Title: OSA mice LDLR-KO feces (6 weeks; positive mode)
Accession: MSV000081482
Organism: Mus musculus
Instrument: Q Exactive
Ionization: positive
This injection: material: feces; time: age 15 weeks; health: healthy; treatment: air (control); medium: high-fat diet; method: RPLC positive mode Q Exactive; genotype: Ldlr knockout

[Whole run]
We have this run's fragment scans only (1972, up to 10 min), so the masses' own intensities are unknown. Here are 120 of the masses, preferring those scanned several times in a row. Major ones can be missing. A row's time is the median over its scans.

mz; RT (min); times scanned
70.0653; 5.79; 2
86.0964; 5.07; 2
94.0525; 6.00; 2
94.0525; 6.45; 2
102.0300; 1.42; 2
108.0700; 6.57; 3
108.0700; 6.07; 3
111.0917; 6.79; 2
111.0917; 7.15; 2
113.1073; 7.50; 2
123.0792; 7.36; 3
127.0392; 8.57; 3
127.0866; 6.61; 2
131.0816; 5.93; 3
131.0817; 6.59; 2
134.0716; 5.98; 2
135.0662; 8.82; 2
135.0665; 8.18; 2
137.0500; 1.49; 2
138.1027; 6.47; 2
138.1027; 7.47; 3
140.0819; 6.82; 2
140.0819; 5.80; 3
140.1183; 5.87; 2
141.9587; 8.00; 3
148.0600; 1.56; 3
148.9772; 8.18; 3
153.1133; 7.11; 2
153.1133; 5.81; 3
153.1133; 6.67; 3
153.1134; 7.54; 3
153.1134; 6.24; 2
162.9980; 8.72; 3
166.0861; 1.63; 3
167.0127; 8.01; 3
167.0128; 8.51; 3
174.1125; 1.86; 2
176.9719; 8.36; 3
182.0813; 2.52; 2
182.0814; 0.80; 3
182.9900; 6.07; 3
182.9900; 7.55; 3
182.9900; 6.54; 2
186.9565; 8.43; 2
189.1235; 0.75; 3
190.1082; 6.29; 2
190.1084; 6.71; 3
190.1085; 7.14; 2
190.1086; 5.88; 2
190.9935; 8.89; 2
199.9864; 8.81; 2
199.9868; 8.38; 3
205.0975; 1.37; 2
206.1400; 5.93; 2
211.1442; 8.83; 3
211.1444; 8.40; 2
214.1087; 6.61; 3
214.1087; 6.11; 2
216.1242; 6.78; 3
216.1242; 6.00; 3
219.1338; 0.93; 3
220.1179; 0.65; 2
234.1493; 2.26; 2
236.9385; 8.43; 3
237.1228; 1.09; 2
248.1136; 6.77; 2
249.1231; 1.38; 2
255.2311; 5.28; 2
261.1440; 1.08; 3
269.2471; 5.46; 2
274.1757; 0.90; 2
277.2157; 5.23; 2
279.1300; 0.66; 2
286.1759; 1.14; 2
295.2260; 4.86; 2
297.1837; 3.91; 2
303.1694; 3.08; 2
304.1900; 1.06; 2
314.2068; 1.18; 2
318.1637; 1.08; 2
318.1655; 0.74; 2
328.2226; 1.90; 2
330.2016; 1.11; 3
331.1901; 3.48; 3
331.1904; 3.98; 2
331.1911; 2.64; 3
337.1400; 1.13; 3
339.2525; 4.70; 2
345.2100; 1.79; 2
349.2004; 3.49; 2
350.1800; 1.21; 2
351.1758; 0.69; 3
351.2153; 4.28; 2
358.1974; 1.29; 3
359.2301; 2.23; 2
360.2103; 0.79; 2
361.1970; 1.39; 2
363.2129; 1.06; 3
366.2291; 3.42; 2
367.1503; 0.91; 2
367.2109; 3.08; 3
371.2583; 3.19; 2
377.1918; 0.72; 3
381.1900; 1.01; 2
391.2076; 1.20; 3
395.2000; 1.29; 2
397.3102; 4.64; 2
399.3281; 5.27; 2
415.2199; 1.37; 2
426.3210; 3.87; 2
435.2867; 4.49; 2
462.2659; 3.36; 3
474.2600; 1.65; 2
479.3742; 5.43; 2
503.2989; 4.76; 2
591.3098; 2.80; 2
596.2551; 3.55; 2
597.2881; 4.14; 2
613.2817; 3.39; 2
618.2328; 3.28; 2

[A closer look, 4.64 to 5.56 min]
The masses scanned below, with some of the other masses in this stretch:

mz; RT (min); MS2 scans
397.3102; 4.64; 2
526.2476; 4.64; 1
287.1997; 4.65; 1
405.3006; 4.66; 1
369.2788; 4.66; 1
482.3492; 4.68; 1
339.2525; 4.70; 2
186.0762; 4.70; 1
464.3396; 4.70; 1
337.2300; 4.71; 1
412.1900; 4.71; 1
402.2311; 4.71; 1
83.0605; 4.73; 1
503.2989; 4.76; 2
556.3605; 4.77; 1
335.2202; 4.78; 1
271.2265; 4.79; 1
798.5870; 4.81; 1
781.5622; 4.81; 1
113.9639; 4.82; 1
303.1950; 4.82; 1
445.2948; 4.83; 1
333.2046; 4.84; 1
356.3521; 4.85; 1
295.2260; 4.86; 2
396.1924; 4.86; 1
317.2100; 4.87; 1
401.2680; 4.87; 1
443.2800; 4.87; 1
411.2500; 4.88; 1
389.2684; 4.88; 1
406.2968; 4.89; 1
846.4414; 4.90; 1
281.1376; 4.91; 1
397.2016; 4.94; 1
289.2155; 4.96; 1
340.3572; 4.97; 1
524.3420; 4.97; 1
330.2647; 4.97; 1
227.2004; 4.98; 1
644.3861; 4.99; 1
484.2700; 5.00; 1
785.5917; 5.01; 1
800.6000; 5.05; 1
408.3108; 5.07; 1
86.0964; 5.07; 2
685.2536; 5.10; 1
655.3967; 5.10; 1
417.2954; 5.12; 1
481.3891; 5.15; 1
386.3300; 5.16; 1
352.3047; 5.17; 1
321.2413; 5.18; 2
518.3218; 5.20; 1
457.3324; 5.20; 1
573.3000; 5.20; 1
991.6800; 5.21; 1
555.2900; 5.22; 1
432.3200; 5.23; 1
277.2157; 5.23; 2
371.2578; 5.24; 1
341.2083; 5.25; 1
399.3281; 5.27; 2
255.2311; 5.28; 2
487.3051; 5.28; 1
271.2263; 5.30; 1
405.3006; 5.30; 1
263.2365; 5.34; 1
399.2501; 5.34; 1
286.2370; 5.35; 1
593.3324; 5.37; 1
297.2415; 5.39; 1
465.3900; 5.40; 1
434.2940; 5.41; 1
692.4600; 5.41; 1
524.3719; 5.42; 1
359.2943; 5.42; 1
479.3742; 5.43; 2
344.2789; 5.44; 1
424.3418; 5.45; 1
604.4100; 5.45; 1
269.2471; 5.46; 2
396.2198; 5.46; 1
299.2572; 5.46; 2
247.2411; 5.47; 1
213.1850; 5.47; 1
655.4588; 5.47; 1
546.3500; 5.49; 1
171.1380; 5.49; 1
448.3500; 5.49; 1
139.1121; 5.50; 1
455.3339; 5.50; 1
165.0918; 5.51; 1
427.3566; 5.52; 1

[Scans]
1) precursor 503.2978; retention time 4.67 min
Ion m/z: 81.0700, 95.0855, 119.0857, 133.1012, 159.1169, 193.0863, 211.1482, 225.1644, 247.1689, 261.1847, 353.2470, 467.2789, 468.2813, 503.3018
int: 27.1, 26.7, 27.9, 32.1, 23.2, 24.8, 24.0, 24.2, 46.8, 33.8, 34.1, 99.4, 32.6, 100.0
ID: Ion formula probably C29H43O7+. A better scan would help confirm this.
Peaks:
503.3018 precursor
467.2789 C29H39O5+ loss of 2 H2O
353.2470 C24H33O2+ loss of C5H10O5
261.1847 C17H25O2+
247.1689 C16H23O2+
225.1644 C17H21+
211.1482 C16H19+
193.0863 C11H13O3+
159.1169 C12H15+
133.1012 C10H13+
119.0857 C9H11+
95.0855 C7H11+
81.0700 C6H9+

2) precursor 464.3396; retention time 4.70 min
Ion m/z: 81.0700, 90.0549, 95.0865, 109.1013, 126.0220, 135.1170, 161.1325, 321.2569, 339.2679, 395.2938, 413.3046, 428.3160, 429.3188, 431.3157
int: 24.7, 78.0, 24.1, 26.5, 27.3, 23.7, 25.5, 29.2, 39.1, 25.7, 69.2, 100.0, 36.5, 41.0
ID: Tentatively Ala-DCA, CC(NC(=O)CCC(C)C1CCC2C3CCC4CC(O)CCC4(C)C3CC(O)C12C)C(=O)O or a related isomer (C27H45NO5, [M+H]+). Class: Steroids and steroid derivatives.
Peaks:
428.3160 C27H42NO3+ loss of 2 H2O
339.2679 C24H35O+
321.2569 C24H33+
161.1325 C12H17+
135.1170 C10H15+
109.1013 C8H13+
95.0865 C7H11+
90.0549 C3H8NO2+
81.0700 C6H9+

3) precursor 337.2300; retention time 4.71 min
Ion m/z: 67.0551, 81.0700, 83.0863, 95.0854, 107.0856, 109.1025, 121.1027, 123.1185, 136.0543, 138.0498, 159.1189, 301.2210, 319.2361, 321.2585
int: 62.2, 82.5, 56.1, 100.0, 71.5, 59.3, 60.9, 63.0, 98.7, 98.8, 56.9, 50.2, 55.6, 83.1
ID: Fragments with one fitting formula: 107.0856 C8H11+, 95.0854 C7H11+, 83.0863 C6H11+, 81.0700 C6H9+, 67.0551 C5H7+. No formula scored well. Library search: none.

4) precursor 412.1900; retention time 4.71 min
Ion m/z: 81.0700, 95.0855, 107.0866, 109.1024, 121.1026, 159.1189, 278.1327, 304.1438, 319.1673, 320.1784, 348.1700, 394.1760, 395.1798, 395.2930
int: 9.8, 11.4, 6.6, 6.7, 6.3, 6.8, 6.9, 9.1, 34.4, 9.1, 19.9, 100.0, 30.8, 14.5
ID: Fragments with one fitting formula: 107.0866 C8H11+, 95.0855 C7H11+, 81.0700 C6H9+. No formula scored well. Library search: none.

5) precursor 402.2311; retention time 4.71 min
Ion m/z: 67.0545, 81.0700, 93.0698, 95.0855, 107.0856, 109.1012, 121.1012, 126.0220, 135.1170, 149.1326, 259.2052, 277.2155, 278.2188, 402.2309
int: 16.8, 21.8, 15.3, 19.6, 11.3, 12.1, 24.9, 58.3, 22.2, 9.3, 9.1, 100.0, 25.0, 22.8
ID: A weak lead: FA 18:3;O amide of taurine, C20H35NO5S, [M+H]+.
Peaks:
402.2309 precursor
277.2155 C18H29O2+ loss of C2H7NO3S
259.2052 C18H27O+
149.1326 C11H17+
135.1170 C10H15+
126.0220 C2H8NO3S+
121.1012 C9H13+
109.1012 C8H13+
107.0856 C8H11+
95.0855 C7H11+
93.0698 C7H9+
81.0700 C6H9+
67.0545 C5H7+

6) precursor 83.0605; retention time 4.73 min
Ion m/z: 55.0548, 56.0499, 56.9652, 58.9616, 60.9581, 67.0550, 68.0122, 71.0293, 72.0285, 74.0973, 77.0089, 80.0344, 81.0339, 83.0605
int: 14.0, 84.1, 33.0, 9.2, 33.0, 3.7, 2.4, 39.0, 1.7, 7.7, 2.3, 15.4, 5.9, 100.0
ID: The ion is C4H7N2+. A better scan would help confirm this.

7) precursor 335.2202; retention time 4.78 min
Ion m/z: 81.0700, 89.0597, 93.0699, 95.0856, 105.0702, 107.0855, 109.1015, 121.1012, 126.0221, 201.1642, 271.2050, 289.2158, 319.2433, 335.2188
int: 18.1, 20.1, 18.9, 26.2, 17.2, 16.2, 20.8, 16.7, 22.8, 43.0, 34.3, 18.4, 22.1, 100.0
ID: Neutral losses: CH2O2 to 289.2158, CH2O2 + H2O to 271.2050. Fragments with one fitting formula: 121.1012 C9H13+, 109.1015 C8H13+, 107.0855 C8H11+, 105.0702 C8H9+, 95.0856 C7H11+, 93.0699 C7H9+, 89.0597 C4H9O2+, 81.0700 C6H9+. Tentative formulas, best first: C20H31O4+, score 0.34. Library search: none. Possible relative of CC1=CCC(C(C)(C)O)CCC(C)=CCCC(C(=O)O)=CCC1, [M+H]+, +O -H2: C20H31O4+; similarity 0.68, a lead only.

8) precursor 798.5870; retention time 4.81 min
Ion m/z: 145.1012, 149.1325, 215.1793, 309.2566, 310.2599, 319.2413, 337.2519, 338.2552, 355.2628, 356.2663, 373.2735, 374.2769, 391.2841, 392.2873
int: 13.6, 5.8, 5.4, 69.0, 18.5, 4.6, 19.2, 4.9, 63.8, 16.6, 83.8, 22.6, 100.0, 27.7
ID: [2M+NH4]+ of C24H38O4; probably 12-Ketolithocholic acid, CC(CCC(=O)O)C1CCC2C3CCC4CC(O)CCC4(C)C3CC(=O)C12C or a near isomer. Class: Steroids and steroid derivatives. This ion alone may not settle the call.
Peaks:
391.2841 C24H39O4+
373.2735 C24H37O3+
355.2628 C24H35O2+
337.2519 C24H33O+
319.2413 C24H31+
309.2566 C23H33+
215.1793 C16H23+
149.1325 C11H17+
145.1012 C11H13+

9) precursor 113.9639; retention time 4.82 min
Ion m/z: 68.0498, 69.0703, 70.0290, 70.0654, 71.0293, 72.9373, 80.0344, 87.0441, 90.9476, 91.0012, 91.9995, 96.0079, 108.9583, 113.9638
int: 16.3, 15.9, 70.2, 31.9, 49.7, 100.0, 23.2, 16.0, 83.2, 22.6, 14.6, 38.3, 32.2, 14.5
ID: Reads as iron adduct ion (FeC2H4NO+).

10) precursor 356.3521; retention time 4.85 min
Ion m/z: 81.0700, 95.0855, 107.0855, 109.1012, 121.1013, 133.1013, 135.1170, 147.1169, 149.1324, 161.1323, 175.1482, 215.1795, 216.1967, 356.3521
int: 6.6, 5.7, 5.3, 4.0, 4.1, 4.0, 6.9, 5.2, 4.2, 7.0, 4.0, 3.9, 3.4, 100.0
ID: Ion formula probably C22H46NO2+.
Peaks:
356.3521 precursor
216.1967 C12H26NO2+ loss of C10H20
175.1482 C13H19+
161.1323 C12H17+
149.1324 C11H17+
147.1169 C11H15+
135.1170 C10H15+
133.1013 C10H13+
121.1013 C9H13+
109.1012 C8H13+
107.0855 C8H11+
95.0855 C7H11+
81.0700 C6H9+

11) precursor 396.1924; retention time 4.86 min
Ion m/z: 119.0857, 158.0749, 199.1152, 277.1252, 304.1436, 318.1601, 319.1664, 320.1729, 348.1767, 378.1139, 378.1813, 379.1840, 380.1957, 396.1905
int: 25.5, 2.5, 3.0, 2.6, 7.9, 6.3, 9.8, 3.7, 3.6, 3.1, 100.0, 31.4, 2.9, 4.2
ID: Ion formula probably C22H26N3O4+.
Peaks:
396.1905 precursor
378.1813 C22H24N3O3+ loss of H2O
319.1664 C17H23N2O4+ loss of C5H3N
318.1601 C20H20N3O+ loss of C2H6O3
304.1436 C19H18N3O+ loss of C3H8O3
119.0857 C9H11+

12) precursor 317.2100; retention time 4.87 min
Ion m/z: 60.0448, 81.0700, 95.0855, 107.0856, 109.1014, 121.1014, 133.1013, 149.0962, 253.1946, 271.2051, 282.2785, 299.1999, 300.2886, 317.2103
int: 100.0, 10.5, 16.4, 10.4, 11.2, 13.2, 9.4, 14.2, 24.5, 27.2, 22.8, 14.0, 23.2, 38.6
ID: Likely formula C20H28O3 ([M+H]+, ion C20H29O3+).

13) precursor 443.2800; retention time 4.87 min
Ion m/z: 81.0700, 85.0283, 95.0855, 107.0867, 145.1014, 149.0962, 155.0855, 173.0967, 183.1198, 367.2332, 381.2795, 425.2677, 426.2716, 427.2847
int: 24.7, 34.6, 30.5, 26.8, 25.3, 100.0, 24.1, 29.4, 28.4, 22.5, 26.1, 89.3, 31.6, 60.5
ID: Neutral losses: H2O to 425.2677. Fragments with one fitting formula: 155.0855 C12H11+, 145.1014 C11H13+, 107.0867 C8H11+, 95.0855 C7H11+, 85.0283 C4H5O2+, 81.0700 C6H9+. No formula scored well. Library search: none.

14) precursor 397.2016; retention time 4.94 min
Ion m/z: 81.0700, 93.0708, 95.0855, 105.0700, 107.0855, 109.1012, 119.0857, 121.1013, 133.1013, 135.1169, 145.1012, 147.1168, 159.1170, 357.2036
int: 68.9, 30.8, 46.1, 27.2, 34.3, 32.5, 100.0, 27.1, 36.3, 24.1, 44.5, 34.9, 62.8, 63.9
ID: Fragments with one fitting formula: 159.1170 C12H15+, 147.1168 C11H15+, 145.1012 C11H13+, 135.1169 C10H15+, 133.1013 C10H13+, 121.1013 C9H13+, 119.0857 C9H11+, 109.1012 C8H13+, 107.0855 C8H11+, 105.0700 C8H9+, 95.0855 C7H11+, 93.0708 C7H9+, 81.0700 C6H9+. No formula scored well. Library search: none.

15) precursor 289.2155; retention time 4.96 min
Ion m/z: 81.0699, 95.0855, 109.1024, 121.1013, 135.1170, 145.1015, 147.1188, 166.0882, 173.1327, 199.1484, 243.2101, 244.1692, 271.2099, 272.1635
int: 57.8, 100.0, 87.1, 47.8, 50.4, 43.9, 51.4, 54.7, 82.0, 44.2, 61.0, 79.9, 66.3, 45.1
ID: Neutral losses: CH2O2 to 243.2101. Fragments with one fitting formula: 173.1327 C13H17+, 145.1015 C11H13+, 135.1170 C10H15+, 121.1013 C9H13+, 95.0855 C7H11+, 81.0699 C6H9+. No formula scored well. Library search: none.

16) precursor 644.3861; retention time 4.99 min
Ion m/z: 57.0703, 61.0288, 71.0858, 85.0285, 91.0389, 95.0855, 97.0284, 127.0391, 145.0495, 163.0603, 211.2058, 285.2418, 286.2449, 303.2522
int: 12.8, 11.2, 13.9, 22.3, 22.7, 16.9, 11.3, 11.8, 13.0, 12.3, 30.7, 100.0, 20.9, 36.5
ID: Ion formula probably C29H58NO14+.
Peaks:
303.2522 C17H35O4+
285.2418 C17H33O3+
211.2058 C14H27O+
163.0603 C6H11O5+
145.0495 C6H9O4+
127.0391 C6H7O3+
97.0284 C5H5O2+
95.0855 C7H11+
91.0389 C3H7O3+
85.0285 C4H5O2+
71.0858 C5H11+
61.0288 C2H5O2+
57.0703 C4H9+

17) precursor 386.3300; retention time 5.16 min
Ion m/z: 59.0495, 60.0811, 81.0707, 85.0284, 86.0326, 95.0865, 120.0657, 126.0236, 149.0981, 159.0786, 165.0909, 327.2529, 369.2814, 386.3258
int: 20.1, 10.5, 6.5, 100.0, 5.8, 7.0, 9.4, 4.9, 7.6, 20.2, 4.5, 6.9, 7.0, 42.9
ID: Fragments with one fitting formula: 120.0657 C4H10NO3+, 95.0865 C7H11+, 85.0284 C4H5O2+, 81.0707 C6H9+, 60.0811 C3H10N+, 59.0495 C3H7O+. No formula scored well. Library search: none.

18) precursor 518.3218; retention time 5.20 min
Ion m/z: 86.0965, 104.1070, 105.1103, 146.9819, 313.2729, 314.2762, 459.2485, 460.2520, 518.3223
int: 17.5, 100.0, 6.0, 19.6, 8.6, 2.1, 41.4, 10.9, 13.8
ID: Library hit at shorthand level: LPC 16:0 | C24H50NO7P | [M+Na]+. Branching and the place of the chain on the backbone are not determined. Compound class: lysophosphatidylcholine.
Peaks:
518.3223 precursor
459.2485 C21H41NaO7P+ loss of C3H9N
313.2729 C19H37O3+
146.9819 C2H5NaO4P+
104.1070 C5H14NO+
86.0965 C5H12N+

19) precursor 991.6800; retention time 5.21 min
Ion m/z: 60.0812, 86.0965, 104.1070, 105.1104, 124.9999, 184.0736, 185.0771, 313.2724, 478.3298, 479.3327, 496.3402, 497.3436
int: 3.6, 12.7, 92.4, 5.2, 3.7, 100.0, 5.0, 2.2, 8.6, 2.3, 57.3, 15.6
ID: Elutes with scan 18, and together they fit one molecule, C24H50NO7P, as [M+Na]+ there and [2M+H]+ here. From this scan alone: Fragments with one fitting formula: 104.1070 C5H14NO+, 86.0965 C5H12N+. No formula scored well. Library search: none.

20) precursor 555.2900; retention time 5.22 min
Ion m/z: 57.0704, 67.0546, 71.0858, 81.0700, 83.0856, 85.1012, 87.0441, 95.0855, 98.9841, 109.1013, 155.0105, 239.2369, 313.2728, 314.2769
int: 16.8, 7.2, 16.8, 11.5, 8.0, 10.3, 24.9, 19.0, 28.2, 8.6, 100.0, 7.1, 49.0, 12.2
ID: Probably LPI 16:0, C25H49O12P, as [M+H-H2O]+. A better scan would help confirm this.
Peaks:
313.2728 C19H37O3+
239.2369 C16H31O+
155.0105 C3H8O5P+
109.1013 C8H13+
98.9841 H4O4P+
95.0855 C7H11+
87.0441 C4H7O2+
85.1012 C6H13+
83.0856 C6H11+
81.0700 C6H9+
71.0858 C5H11+
67.0546 C5H7+
57.0704 C4H9+

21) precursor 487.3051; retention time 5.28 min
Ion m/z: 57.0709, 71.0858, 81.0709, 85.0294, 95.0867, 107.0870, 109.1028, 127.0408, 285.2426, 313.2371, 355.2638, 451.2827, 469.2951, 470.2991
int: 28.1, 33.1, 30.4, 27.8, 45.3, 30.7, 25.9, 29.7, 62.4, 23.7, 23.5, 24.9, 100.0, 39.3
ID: Ion formula probably C29H43O6+.

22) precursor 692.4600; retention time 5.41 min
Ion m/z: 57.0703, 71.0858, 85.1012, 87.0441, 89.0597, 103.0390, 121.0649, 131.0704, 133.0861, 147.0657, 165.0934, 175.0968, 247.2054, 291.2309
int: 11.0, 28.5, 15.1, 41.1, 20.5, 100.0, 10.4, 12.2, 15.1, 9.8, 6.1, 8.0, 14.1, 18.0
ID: Tentatively CCCCCCCCCc1ccc(OCCOCCOCCOCCOCCOCCOCCOCCOCCOCC(=O)O)cc1 or a related isomer (C35H62O12, [M+NH4]+).
Peaks:
291.2309 C19H31O2+
247.2054 C17H27O+
175.0968 C8H15O4+
147.0657 C6H11O4+
133.0861 C6H13O3+
131.0704 C6H11O3+
121.0649 C8H9O+
103.0390 C4H7O3+
89.0597 C4H9O2+
87.0441 C4H7O2+
85.1012 C6H13+
71.0858 C5H11+
57.0703 C4H9+
Ranked candidates for C35H62O12 [M+NH4]+:
CCCCCCCCCc1ccc(OCCOCCOCCOCCOCCOCCOCCOCCOCCOCC(=O)O)cc1: 0.42
CCC(C)CCC(CC)c1ccc(OCCOCCOCCOCCOCCOCCOCCOCCOCCOCC(=O)O)cc1: 0.06
not listed: 0.52

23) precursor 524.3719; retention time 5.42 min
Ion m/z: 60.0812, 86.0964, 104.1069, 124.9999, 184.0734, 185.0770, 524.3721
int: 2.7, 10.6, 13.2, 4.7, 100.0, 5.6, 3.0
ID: LPC 18:0, C26H54NO7P, [M+H]+; lysophosphatidylcholine by its class-specific fragments. The spectrum gives chain length, not branching or attachment site.
Peaks:
524.3721 precursor
184.0734 C5H15NO4P+
124.9999 C2H6O4P+
104.1069 C5H14NO+
86.0964 C5H12N+

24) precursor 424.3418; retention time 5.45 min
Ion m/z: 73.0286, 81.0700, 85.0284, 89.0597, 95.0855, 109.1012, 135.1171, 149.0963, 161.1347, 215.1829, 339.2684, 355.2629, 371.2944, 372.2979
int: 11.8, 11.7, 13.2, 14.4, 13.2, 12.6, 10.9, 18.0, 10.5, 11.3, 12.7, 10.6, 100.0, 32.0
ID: Likely formula C25H42O4 ([M+NH4]+, ion C25H46NO4+).
Peaks:
371.2944 C25H39O2+ loss of 2 H2O + NH3
339.2684 C24H35O+
149.0963 C10H13O+
135.1171 C10H15+
109.1012 C8H13+
95.0855 C7H11+
85.0284 C4H5O2+
81.0700 C6H9+
73.0286 C3H5O2+
Ranked candidates for C25H42O4 [M+NH4]+:
Methyl Deoxycholate, COC(=O)CCC(C)C1CCC2C3CCC4CC(O)CCC4(C)C3CC(O)C12C: 0.11
COC(=O)CCC(C)C1CCC2C3C(O)CC4CC(O)CCC4(C)C3CCC12C: 0.07
Homochenodeoxycholic acid, CC(CCCC(=O)O)C1CCC2C3C(O)CC4CC(O)CCC4(C)C3CCC12C: 0.05
not listed: 0.77

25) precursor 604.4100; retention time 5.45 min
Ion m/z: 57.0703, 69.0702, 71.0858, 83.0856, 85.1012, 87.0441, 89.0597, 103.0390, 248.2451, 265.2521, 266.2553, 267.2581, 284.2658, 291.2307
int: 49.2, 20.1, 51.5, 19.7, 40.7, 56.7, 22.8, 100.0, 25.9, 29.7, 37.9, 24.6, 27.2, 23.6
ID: Tentatively CCCCCCCCCc1ccc(OCCOCCOCCOCCOCCOCCOCCOCC(=O)O)cc1 (C31H54O10, [M+NH4]+).
Peaks:
291.2307 C19H31O2+
265.2521 C18H33O+
103.0390 C4H7O3+
89.0597 C4H9O2+
87.0441 C4H7O2+
85.1012 C6H13+
83.0856 C6H11+
71.0858 C5H11+
69.0702 C5H9+
57.0703 C4H9+
Ranked candidates for C31H54O10 [M+NH4]+:
CCCCCCCCCc1ccc(OCCOCCOCCOCCOCCOCCOCCOCC(=O)O)cc1: 0.70
CCC(C)CCC(CC)c1ccc(OCCOCCOCCOCCOCCOCCOCCOCC(=O)O)cc1: 0.05
not listed: 0.25

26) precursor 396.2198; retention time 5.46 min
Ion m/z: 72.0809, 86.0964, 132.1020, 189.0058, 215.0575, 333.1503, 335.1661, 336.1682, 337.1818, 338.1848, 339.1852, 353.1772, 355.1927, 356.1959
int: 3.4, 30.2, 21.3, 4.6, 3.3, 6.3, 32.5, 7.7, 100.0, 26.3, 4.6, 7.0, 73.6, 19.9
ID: Tentative formulas, best first: C21H34NO4S+, score 0.70. The first would be C21H33NO4S as [M+H]+. If C21H34NO4S+: fragments: 355.1927 C19H31O4S+, 353.1772 C19H29O4S+, 337.1818 C19H29O3S+, 335.1661 C19H27O3S+, 333.1503 C19H25O3S+, 132.1020 C6H14NO2+, 86.0964 C5H12N+. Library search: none.

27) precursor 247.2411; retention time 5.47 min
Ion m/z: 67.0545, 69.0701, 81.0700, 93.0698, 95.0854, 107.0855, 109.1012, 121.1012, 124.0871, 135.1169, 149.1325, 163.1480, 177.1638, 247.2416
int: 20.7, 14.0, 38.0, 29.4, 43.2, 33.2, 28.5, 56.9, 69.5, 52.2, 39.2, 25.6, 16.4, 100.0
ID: The ion is C18H31+.
Peaks:
247.2416 precursor
177.1638 C13H21+ loss of C5H10
163.1480 C12H19+ loss of C6H12
149.1325 C11H17+ loss of C7H14
135.1169 C10H15+ loss of C8H16
121.1012 C9H13+ loss of C9H18
109.1012 C8H13+ loss of C10H18
107.0855 C8H11+ loss of C10H20
95.0854 C7H11+ loss of C11H20
93.0698 C7H9+ loss of C11H22
81.0700 C6H9+ loss of C12H22
69.0701 C5H9+ loss of C13H22
67.0545 C5H7+ loss of C13H24

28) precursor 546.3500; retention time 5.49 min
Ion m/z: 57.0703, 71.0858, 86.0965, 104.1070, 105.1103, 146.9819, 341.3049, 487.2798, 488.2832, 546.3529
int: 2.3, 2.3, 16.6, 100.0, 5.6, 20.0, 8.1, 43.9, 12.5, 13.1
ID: Appears at about the same time as scan 23, and the two masses fit one molecule, C26H54NO7P, as [M+H]+ there and [M+Na]+ here. So this ion is probably C26H54NNaO7P+.
Peaks:
546.3529 precursor
487.2798 C23H45NaO7P+ loss of C3H9N
341.3049 C21H41O3+
146.9819 C2H5NaO4P+
104.1070 C5H14NO+
86.0965 C5H12N+

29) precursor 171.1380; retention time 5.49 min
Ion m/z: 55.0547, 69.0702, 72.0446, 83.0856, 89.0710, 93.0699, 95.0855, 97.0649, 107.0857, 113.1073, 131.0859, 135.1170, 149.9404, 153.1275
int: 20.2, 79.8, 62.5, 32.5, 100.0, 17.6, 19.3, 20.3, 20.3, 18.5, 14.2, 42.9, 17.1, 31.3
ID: Neutral losses: H2O to 153.1275, 2 H2O to 135.1170. Fragments with one fitting formula: 113.1073 C6H13N2+, 95.0855 C7H11+, 83.0856 C6H11+, 69.0702 C5H9+, 55.0547 C4H7+. No formula scored well. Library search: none.

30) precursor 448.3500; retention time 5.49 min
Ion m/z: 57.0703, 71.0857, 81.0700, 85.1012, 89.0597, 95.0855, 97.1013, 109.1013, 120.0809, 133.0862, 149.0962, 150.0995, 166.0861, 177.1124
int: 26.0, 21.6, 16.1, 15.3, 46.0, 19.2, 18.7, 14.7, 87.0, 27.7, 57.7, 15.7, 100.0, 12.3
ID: Fragments with one fitting formula: 120.0809 C8H10N+, 109.1013 C8H13+, 97.1013 C7H13+, 95.0855 C7H11+, 89.0597 C4H9O2+, 85.1012 C6H13+, 81.0700 C6H9+, 71.0857 C5H11+, 57.0703 C4H9+. No formula scored well. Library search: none.

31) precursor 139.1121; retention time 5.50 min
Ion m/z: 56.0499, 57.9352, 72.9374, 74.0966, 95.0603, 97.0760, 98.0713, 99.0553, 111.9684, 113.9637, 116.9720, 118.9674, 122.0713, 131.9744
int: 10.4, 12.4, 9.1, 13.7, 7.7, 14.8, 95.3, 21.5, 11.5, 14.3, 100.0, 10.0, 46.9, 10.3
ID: Ion formula probably C9H15O+. A better scan would help confirm this. Some main peaks are unassigned, so the spectrum may be mixed.

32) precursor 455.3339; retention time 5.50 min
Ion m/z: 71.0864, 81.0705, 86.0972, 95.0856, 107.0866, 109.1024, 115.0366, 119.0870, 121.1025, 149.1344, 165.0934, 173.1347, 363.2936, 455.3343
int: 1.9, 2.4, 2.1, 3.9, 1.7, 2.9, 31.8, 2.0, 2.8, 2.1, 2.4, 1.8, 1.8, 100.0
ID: Ion formula probably C24H48NaO6+. A better scan would help confirm this.
Peaks:
455.3343 precursor
115.0366 C3H8NaO3+
107.0866 C8H11+
95.0856 C7H11+
81.0705 C6H9+
71.0864 C5H11+

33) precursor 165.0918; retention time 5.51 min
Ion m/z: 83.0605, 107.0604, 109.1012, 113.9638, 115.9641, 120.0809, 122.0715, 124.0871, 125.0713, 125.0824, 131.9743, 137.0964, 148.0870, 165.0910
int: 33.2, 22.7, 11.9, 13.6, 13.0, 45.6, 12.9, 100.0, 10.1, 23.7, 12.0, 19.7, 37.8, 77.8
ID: Neutral losses: CO to 137.0964. Fragments with one fitting formula: 120.0809 C8H10N+, 109.1012 C8H13+. No formula scored well. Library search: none.

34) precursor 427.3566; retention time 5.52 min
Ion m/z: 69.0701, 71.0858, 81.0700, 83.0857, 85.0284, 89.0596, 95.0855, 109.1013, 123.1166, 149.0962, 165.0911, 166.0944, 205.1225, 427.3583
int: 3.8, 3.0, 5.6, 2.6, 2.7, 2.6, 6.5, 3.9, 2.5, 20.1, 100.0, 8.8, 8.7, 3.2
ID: Likely formula C29H46O2 ([M+H]+, ion C29H47O2+). Class: Prenol lipids.
Peaks:
427.3583 precursor
205.1225 C13H17O2+
165.0911 C10H13O2+
149.0962 C10H13O+
95.0855 C7H11+
81.0700 C6H9+
Ranked candidates for C29H46O2 [M+H]+:
CC(C)=CCCC(C)=CCCC(C)CCCC1(C)CCc2c(C)c(O)c(C)c(C)c2O1: 0.46
CC(C)=CCCC(C)=CCCC(C)=CCCC(C)CCc1c(C)c(O)c(C)c(C)c1O: 0.06
not listed: 0.48

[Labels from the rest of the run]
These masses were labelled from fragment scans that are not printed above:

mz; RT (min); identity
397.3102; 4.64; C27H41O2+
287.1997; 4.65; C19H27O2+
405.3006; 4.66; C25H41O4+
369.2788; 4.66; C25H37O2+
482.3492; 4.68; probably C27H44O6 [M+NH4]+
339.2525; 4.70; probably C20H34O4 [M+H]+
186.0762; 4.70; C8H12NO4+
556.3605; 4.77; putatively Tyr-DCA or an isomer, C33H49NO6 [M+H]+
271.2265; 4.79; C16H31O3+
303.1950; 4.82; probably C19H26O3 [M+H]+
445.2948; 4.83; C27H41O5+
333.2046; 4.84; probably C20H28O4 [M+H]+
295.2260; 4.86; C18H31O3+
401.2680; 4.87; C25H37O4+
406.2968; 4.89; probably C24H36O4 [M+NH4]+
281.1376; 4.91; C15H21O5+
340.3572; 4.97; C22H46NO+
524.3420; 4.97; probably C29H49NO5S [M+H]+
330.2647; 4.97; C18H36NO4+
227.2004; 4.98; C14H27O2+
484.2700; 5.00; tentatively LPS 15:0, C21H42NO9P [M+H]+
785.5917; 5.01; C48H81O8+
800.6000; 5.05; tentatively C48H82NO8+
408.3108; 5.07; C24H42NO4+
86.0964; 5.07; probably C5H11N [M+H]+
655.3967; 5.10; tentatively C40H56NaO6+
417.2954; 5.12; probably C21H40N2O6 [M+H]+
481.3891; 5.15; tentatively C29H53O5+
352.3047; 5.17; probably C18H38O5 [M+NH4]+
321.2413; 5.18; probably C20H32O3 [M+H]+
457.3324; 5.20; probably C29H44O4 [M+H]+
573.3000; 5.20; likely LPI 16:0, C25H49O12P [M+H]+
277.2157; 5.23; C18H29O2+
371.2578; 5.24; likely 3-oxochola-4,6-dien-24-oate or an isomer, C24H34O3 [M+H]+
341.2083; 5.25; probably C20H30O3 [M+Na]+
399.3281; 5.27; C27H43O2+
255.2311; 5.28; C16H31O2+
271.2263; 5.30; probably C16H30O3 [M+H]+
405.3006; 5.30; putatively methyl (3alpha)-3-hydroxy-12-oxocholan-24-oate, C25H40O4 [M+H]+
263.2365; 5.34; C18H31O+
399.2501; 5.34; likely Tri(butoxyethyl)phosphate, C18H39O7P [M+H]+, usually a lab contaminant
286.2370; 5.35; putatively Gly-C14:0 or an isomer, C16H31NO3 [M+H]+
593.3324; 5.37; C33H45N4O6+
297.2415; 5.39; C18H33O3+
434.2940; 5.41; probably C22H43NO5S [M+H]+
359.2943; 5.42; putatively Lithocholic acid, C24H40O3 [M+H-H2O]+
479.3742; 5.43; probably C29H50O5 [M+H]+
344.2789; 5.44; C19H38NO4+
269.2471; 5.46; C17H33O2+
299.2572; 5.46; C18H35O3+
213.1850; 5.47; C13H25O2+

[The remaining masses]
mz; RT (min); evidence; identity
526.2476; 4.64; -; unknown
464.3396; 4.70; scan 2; tentatively Ala-DCA or an isomer, C27H45NO5 [M+H]+
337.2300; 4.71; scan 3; unknown
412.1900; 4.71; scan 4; unknown
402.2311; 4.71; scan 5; tentatively FA 18:3;O amide of taurine, C20H35NO5S [M+H]+
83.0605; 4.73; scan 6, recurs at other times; probably C4H7N2+ (perhaps background, or a peak's tail)
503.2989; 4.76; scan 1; tentatively C29H43O7+
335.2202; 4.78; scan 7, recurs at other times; unknown (perhaps background, or a peak's tail)
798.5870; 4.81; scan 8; likely 12-Ketolithocholic acid or an isomer, C24H38O4 [2M+NH4]+
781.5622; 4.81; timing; probably [2M+H]+ of the molecule that gives 798.5870 (likely 12-Ketolithocholic acid or an isomer)
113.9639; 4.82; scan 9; probably an iron adduct ion
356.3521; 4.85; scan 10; tentatively C22H46NO2+
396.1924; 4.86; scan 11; tentatively C22H26N3O4+
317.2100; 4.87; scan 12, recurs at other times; probably C20H28O3 [M+H]+ (perhaps background, or a peak's tail)
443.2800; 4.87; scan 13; unknown
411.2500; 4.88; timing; probably [M+Na]+ of the molecule that gives 406.2968 (C24H36O4)
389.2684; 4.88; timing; probably [M+H]+ of the molecule that gives 406.2968 (C24H36O4)
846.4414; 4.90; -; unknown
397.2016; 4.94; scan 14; unknown
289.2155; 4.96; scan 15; unknown
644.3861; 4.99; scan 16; tentatively C29H58NO14+
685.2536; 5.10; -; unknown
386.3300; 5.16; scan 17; unknown
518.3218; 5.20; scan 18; putatively LPC 16:0, C24H50NO7P [M+Na]+
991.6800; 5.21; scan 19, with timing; probably [2M+H]+ of the molecule that gives 518.3218 (putatively LPC 16:0)
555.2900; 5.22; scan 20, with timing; probably [M+H-H2O]+ of the molecule that gives 573.3000 (likely LPI 16:0)
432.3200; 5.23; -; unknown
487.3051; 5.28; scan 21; tentatively C29H43O6+
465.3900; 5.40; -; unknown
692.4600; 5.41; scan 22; tentatively CCCCCCCCCc1ccc(OCCOCCOCCOCCOCCOCCOCCOCCOCCOCC(=O)O)cc1 or an isomer, C35H62O12 [M+NH4]+, usually a lab contaminant
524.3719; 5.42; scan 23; LPC 18:0, C26H54NO7P [M+H]+
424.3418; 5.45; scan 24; probably C25H42O4 [M+NH4]+
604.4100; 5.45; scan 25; tentatively CCCCCCCCCc1ccc(OCCOCCOCCOCCOCCOCCOCCOCC(=O)O)cc1, C31H54O10 [M+NH4]+, usually a lab contaminant
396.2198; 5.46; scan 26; unknown
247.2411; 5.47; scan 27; C18H31+
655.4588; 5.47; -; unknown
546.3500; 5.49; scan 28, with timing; probably [M+Na]+ of the molecule that gives 524.3719 (LPC 18:0)
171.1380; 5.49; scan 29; unknown
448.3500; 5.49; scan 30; unknown
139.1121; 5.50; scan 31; tentatively C9H15O+ (the spectrum may be mixed)
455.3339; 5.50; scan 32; tentatively C24H48NaO6+
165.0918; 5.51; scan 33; unknown
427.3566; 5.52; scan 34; probably C29H46O2 [M+H]+

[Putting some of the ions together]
- At 4.81 min, 2 masses probably come from one molecule, likely 12-Ketolithocholic acid or an isomer (C24H38O4): 798.5870 [2M+NH4]+ and 781.5622 [2M+H]+.
- At 4.89 min, 3 masses probably come from one molecule, C24H36O4: 406.2968 [M+NH4]+, 389.2684 [M+H]+ and 411.2500 [M+Na]+.
- At 5.20 min, 2 masses probably come from one molecule, putatively LPC 16:0 (C24H50NO7P): 518.3218 [M+Na]+ and 991.6800 [2M+H]+.
- At 5.20 min, 2 masses probably come from one molecule, likely LPI 16:0 (C25H49O12P): 573.3000 [M+H]+ and 555.2900 [M+H-H2O]+.
- At 5.42 min, 2 masses probably come from one molecule, LPC 18:0 (C26H54NO7P): 524.3719 [M+H]+ and 546.3500 [M+Na]+.